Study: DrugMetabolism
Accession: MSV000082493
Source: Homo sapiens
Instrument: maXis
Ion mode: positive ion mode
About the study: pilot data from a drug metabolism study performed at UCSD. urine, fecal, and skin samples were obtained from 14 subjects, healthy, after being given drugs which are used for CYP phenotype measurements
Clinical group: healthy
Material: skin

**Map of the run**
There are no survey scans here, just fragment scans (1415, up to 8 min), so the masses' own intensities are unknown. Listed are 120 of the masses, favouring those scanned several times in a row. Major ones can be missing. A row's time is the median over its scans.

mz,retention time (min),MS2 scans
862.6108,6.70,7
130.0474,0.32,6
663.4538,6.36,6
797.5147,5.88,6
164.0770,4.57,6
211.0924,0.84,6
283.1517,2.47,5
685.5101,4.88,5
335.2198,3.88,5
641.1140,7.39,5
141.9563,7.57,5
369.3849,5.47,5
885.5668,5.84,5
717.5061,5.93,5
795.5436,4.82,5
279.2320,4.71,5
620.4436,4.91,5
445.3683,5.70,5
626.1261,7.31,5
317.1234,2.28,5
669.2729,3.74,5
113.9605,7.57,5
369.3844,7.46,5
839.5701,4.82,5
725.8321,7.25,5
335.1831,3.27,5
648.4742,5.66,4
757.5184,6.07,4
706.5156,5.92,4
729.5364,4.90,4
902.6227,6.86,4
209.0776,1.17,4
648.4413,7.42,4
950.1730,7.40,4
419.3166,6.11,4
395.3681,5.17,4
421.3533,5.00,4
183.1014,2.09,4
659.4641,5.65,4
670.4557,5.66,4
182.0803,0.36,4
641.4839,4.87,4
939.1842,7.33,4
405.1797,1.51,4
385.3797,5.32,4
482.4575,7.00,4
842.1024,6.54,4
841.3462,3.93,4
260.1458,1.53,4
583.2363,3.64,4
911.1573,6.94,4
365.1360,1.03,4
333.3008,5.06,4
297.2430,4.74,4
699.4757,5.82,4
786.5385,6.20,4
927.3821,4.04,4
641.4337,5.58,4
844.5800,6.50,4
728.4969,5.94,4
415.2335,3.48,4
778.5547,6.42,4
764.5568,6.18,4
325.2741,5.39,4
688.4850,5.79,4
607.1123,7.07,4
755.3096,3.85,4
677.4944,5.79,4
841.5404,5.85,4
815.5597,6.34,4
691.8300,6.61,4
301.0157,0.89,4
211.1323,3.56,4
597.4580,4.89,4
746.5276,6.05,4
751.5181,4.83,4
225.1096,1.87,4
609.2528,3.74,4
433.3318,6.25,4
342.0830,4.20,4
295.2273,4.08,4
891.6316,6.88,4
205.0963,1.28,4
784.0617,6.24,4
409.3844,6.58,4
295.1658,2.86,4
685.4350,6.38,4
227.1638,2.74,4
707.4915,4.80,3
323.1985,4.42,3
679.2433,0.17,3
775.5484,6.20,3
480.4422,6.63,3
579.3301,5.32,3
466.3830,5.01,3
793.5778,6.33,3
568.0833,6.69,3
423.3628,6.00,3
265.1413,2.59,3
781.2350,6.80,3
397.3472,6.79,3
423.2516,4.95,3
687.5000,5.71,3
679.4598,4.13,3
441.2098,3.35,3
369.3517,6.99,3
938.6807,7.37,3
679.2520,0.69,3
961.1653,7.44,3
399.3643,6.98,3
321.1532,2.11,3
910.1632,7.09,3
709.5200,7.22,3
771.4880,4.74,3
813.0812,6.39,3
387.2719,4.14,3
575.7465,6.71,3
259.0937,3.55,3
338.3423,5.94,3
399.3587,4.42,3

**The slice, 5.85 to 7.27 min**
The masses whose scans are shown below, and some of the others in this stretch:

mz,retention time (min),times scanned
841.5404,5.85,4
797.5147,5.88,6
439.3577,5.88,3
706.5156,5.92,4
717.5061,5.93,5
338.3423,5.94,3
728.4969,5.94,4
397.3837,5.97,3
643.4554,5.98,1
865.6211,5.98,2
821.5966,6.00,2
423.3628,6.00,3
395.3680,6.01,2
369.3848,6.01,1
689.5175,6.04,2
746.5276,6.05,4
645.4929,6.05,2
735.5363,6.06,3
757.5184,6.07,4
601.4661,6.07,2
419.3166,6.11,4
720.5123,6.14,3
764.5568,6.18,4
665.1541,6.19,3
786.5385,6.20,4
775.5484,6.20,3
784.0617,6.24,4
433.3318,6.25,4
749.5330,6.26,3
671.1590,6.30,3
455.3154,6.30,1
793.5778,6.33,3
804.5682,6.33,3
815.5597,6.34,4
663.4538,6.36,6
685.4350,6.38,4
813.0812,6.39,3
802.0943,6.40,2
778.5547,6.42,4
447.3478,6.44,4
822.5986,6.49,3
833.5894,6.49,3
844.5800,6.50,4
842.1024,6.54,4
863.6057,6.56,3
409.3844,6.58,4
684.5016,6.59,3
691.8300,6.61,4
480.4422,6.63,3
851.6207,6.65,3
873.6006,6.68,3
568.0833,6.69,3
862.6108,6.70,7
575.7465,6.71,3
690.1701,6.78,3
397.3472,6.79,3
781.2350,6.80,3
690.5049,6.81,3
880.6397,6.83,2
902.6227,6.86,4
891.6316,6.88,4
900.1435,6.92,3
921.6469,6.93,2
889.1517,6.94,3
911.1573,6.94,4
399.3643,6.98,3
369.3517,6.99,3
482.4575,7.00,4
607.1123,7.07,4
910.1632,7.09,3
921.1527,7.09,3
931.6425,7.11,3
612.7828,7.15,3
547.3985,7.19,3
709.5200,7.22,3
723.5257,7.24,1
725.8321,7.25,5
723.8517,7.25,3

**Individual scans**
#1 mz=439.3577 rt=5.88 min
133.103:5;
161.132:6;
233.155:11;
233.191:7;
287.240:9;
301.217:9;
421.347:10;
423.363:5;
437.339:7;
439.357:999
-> Ion formula probably C30H47O2+.
Fragment ions:
161.132 = C12H17+
233.155 = C15H21O2+
233.191 = C16H25O+
301.217 = C20H29O2+
421.347 = C30H45O+ (loss of H2O)
439.357 = precursor

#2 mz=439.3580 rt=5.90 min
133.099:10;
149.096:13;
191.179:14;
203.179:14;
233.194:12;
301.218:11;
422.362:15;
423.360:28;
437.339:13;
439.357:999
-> Ion formula probably C30H47O2+.

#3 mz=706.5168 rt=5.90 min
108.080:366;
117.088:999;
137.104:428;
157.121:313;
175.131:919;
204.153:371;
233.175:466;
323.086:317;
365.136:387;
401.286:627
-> Ion formula probably C41H73NO6P+. Another ion of the same compound would help confirm this.

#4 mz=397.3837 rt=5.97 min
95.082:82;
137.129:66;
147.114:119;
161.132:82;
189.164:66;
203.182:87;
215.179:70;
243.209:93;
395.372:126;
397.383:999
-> Ion formula probably C29H49+.

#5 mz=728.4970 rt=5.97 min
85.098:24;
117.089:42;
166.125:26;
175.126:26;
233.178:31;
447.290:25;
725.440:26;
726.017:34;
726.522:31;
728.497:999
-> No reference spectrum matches. Formula: undetermined.

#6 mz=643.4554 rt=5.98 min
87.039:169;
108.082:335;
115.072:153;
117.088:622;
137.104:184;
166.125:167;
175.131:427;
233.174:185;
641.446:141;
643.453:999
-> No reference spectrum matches. Formula: undetermined. Low-mass fragments fit 108.082 C7H10N+.

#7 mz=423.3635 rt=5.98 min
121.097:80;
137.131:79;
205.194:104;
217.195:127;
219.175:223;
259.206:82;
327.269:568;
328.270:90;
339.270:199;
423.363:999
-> C30H47O+; most likely C30H46O as [M+H]+. No structure assigned.
Fragment ions:
137.131 = C10H17+
205.194 = C15H25+
217.195 = C16H25+
219.175 = C15H23O+
259.206 = C18H27O+
327.269 = C23H35O+ (loss of C7H12)
423.363 = precursor

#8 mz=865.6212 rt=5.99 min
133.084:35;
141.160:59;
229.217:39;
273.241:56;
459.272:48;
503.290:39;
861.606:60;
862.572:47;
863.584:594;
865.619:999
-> Ion formula probably C44H90NaO14+. Another ion of the same compound would help confirm this.

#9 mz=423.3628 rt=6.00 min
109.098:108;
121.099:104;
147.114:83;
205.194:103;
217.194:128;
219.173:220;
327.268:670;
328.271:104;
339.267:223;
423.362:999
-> C30H47O+; most likely C30H46O as [M+H]+. No structure assigned.
Fragment ions:
121.099 = C9H13+
205.194 = C15H25+
217.194 = C16H25+
219.173 = C15H23O+
327.268 = C23H35O+ (loss of C7H12)
339.267 = C24H35O+ (loss of C6H12)
423.362 = precursor

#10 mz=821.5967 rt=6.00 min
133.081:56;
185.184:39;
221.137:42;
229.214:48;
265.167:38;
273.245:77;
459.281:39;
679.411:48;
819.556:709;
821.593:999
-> Ion formula C42H86NaO13+; adduct and structure open. Another ion of the same compound would help confirm this.

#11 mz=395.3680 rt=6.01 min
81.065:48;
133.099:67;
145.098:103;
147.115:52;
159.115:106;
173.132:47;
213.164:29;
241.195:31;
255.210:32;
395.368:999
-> Ion formula probably C29H47+. Class: Steroids and steroid derivatives.
Chance of each structure:
0.19 Ikshusterol, CCC(CCC(C)C1CCC2C3C(O)C=C4CC(O)CCC4(C)C3CCC12C)C(C)C as [M+H-2H2O]+
0.04 Stigmast-4-ene-3,6-diol, CCC(CCC(C)C1CCC2C3CC(O)C4=CC(O)CCC4(C)C3CCC12C)C(C)C as [M+H-2H2O]+
0.04 CCC(CCC(C)C1CCC2C3C=CC4=CC=CCC4(C)C3CCC12C)C(C)C as [M+H]+
0.73 other
Fragment ions:
147.115 = C11H15+
159.115 = C12H15+
173.132 = C13H17+
213.164 = C16H21+
241.195 = C18H25+
255.210 = C19H27+
395.368 = precursor

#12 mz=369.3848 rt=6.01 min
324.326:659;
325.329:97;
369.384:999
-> Tentatively Stearamidopropyl dimethylamine, CCCCCCCCCCCCCCCCCC(=O)NCCCN(C)C or a related isomer (C23H48N2O, [M+H]+). Class: Fatty Acyls.
Chance of each structure for C23H48N2O [M+H]+:
0.48 Stearamidopropyl dimethylamine, CCCCCCCCCCCCCCCCCC(=O)NCCCN(C)C
0.52 other
Fragment ions:
324.326 = C21H42NO+ (loss of C2H7N)
369.384 = precursor

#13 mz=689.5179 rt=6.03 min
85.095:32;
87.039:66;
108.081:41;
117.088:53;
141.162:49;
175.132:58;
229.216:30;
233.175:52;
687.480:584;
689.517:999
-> Ion formula probably C36H74NaO10+. Another ion of the same compound would help confirm this.

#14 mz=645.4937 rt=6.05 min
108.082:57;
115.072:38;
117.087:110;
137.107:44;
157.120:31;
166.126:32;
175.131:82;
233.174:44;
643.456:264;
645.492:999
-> Ion formula probably C34H70NaO9+. Another ion of the same compound would help confirm this.

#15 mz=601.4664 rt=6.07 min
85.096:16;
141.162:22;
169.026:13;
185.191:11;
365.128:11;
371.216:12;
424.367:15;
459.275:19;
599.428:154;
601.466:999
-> Ion formula probably C32H66NaO8+. Another ion of the same compound would help confirm this.

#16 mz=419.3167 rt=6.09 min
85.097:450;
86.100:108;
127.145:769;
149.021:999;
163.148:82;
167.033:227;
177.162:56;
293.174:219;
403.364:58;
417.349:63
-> C26H43O4+; most likely C26H42O4 as [M+H]+. No structure assigned. Class: Benzene and substituted derivatives. A better scan would help confirm this.
Chance of each structure for C26H42O4 [M+H]+:
0.08 Diisononyl phthalate, CC(C)CCCCCCOC(=O)c1ccccc1C(=O)OCCCCCCC(C)C
0.08 bis(4,6-dimethylheptan-2-yl) benzene-1,2-dicarboxylate, CC(C)CC(C)CC(C)OC(=O)c1ccccc1C(=O)OC(C)CC(C)CC(C)C
0.84 other
Fragment ions:
149.021 = C8H5O3+
163.148 = C12H19+
167.033 = C8H7O4+
177.162 = C13H21+
293.174 = C17H25O4+

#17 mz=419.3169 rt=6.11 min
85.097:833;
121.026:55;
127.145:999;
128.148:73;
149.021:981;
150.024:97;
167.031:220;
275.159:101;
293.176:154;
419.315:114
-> Ion formula C26H43O4+; adduct and structure open. A better scan would help confirm this. Much of the strong signal is not assigned to this ion.

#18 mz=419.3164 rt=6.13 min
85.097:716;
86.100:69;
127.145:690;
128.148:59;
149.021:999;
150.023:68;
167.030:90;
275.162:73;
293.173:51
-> Ion formula C26H43O4+; adduct and structure open. A better scan would help confirm this. Much of the strong signal is not assigned to this ion.

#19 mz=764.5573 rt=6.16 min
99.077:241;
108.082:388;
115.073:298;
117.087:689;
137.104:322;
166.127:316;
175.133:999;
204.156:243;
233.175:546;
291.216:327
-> Ion formula probably C42H79NNaO9+. Another ion of the same compound would help confirm this.

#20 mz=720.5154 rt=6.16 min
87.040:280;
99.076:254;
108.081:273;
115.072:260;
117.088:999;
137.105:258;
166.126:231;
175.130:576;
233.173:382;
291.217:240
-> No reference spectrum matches. Formula: undetermined. Low-mass fragments fit 108.081 C7H10N+.

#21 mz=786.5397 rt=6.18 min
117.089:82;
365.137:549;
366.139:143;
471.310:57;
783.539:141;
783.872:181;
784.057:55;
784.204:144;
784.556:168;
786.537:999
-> Ion formula probably C46H77NO7P+. Another ion of the same compound would help confirm this.

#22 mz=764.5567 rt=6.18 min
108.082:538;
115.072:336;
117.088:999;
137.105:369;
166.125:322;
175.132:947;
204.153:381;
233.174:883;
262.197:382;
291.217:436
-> Ion formula probably C42H79NNaO9+. Another ion of the same compound would help confirm this. Much of the strong signal is not assigned to this ion.

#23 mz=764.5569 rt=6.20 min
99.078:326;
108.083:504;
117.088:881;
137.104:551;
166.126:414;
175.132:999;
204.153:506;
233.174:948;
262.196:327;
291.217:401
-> Ion formula probably C42H79NNaO9+. Another ion of the same compound would help confirm this. Much of the strong signal is not assigned to this ion.

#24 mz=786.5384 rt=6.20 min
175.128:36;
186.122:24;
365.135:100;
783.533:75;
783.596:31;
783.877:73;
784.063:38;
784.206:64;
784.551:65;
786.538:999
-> Ion formula probably C46H77NO7P+. Another ion of the same compound would help confirm this.

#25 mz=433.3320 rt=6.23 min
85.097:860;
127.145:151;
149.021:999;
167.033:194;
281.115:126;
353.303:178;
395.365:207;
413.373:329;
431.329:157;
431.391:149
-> Ion formula C27H45O4+; adduct and structure open. Much of the strong signal is not assigned to this ion.

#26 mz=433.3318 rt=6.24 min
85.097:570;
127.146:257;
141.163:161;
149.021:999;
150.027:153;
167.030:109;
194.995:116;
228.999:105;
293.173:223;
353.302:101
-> C27H45O4+; most likely C27H44O4 as [M+H]+. No structure assigned. Much of the strong signal is not assigned to this ion.

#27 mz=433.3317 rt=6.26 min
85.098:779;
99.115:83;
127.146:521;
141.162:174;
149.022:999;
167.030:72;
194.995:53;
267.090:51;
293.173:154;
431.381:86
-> C27H45O4+; most likely C27H44O4 as [M+H]+. No structure assigned.
Fragment ions:
99.115 = C7H15+
127.146 = C9H19+
141.162 = C10H21+
149.022 = C8H5O3+
293.173 = C17H25O4+

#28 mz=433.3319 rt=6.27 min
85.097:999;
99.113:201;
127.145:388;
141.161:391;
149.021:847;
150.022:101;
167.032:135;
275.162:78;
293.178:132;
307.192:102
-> Ion formula C27H45O4+; adduct and structure open. A better scan would help confirm this. Much of the strong signal is not assigned to this ion.

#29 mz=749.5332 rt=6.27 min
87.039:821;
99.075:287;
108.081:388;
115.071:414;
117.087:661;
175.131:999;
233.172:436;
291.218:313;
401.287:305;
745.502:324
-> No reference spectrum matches. Formula: undetermined. Low-mass fragments fit 108.081 C7H10N+.

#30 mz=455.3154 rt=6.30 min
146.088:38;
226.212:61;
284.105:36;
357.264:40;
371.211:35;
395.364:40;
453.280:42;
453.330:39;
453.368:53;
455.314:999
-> Comes out with scan 26, and the two masses fit one molecule, C27H44O4, as [M+H]+ there and [M+Na]+ here. That would make the ion C27H44NaO4+.

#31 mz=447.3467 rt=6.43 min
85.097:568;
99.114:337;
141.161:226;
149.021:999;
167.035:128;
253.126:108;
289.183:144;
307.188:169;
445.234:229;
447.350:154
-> Ion formula C28H47O4+; adduct and structure open. Much of the strong signal is not assigned to this ion.

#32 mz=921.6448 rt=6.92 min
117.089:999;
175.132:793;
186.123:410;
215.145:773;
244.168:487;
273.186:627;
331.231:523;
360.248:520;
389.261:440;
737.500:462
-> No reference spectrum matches. Formula: undetermined.

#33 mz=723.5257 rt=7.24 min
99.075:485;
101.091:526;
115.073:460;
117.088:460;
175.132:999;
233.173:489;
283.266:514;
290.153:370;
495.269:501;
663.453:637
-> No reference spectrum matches. Formula: undetermined.

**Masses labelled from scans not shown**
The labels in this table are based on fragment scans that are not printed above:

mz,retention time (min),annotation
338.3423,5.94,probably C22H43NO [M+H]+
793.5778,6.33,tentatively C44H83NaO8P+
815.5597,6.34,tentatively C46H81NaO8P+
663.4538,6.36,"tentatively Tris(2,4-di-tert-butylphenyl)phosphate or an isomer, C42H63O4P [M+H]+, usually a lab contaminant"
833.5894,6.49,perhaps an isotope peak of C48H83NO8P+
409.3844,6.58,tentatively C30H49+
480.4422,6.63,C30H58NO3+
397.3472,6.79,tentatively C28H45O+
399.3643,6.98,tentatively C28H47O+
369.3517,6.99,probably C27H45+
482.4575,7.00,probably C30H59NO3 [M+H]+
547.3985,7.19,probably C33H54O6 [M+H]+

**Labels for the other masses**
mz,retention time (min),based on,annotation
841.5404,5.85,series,"likely an ethoxylated polymer, one of a series 44.026 Da apart in neutral mass"
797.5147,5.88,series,"likely an ethoxylated polymer, one of a series 44.026 Da apart in neutral mass"
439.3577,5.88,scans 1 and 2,tentatively C30H47O2+
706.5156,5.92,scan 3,tentatively C41H73NO6P+
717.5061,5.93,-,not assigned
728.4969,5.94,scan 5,not assigned
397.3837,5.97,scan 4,tentatively C29H49+
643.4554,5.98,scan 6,not assigned
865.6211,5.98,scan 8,tentatively C44H90NaO14+
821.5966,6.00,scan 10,probably C42H86NaO13+
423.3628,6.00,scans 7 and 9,probably C30H46O [M+H]+
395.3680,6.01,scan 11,tentatively C29H47+
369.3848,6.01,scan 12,"tentatively Stearamidopropyl dimethylamine or an isomer, C23H48N2O [M+H]+, usually a lab contaminant"
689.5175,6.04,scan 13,"tentatively C36H74NaO10+, in a PEG-type series, so probably a contaminant"
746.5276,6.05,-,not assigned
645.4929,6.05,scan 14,"tentatively C34H70NaO9+, in a PEG-type series, so probably a contaminant"
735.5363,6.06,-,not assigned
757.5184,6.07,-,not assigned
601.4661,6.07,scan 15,"tentatively C32H66NaO8+, in a PEG-type series, so probably a contaminant"
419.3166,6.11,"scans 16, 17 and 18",probably C26H42O4 [M+H]+
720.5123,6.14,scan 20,not assigned
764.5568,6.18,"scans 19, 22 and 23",tentatively C42H79NNaO9+
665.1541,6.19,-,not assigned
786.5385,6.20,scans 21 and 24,tentatively C46H77NO7P+
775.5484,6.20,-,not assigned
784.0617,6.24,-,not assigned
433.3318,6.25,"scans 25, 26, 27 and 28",probably C27H44O4 [M+H]+ (the spectrum may be mixed)
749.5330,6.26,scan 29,not assigned
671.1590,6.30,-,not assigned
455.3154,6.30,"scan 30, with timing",probably [M+Na]+ of the molecule that gives 433.3318 (C27H44O4)
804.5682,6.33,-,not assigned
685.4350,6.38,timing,"probably [M+Na]+ of the molecule that gives 663.4538 (tentatively Tris(2,4-di-tert-butylphenyl)phosphate or an isomer), usually a lab contaminant"
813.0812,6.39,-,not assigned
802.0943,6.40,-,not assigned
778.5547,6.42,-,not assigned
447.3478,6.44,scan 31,probably C28H47O4+ (the spectrum may be mixed)
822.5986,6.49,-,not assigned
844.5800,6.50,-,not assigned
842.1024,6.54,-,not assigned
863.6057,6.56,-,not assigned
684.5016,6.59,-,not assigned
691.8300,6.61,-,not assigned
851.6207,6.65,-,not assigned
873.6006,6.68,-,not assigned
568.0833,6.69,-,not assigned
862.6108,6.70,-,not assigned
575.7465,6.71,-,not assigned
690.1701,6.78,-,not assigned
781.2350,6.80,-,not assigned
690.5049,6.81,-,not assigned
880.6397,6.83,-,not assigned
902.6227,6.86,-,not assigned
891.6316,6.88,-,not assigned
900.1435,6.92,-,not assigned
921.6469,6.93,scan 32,not assigned
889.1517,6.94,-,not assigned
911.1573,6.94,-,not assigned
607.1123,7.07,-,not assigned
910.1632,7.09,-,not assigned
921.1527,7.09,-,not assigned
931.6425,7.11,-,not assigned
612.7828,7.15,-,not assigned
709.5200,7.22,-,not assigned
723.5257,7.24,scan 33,not assigned
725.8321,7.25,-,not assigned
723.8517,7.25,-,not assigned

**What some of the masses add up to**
- At 6.25 min, 2 masses probably come from one molecule, C27H44O4: 433.3318 [M+H]+ and 455.3154 [M+Na]+.
- At 6.36 min, 2 masses probably come from one molecule, tentatively Tris(2,4-di-tert-butylphenyl)phosphate or an isomer (C42H63O4P), usually a lab contaminant: 663.4538 [M+H]+ and 685.4350 [M+Na]+.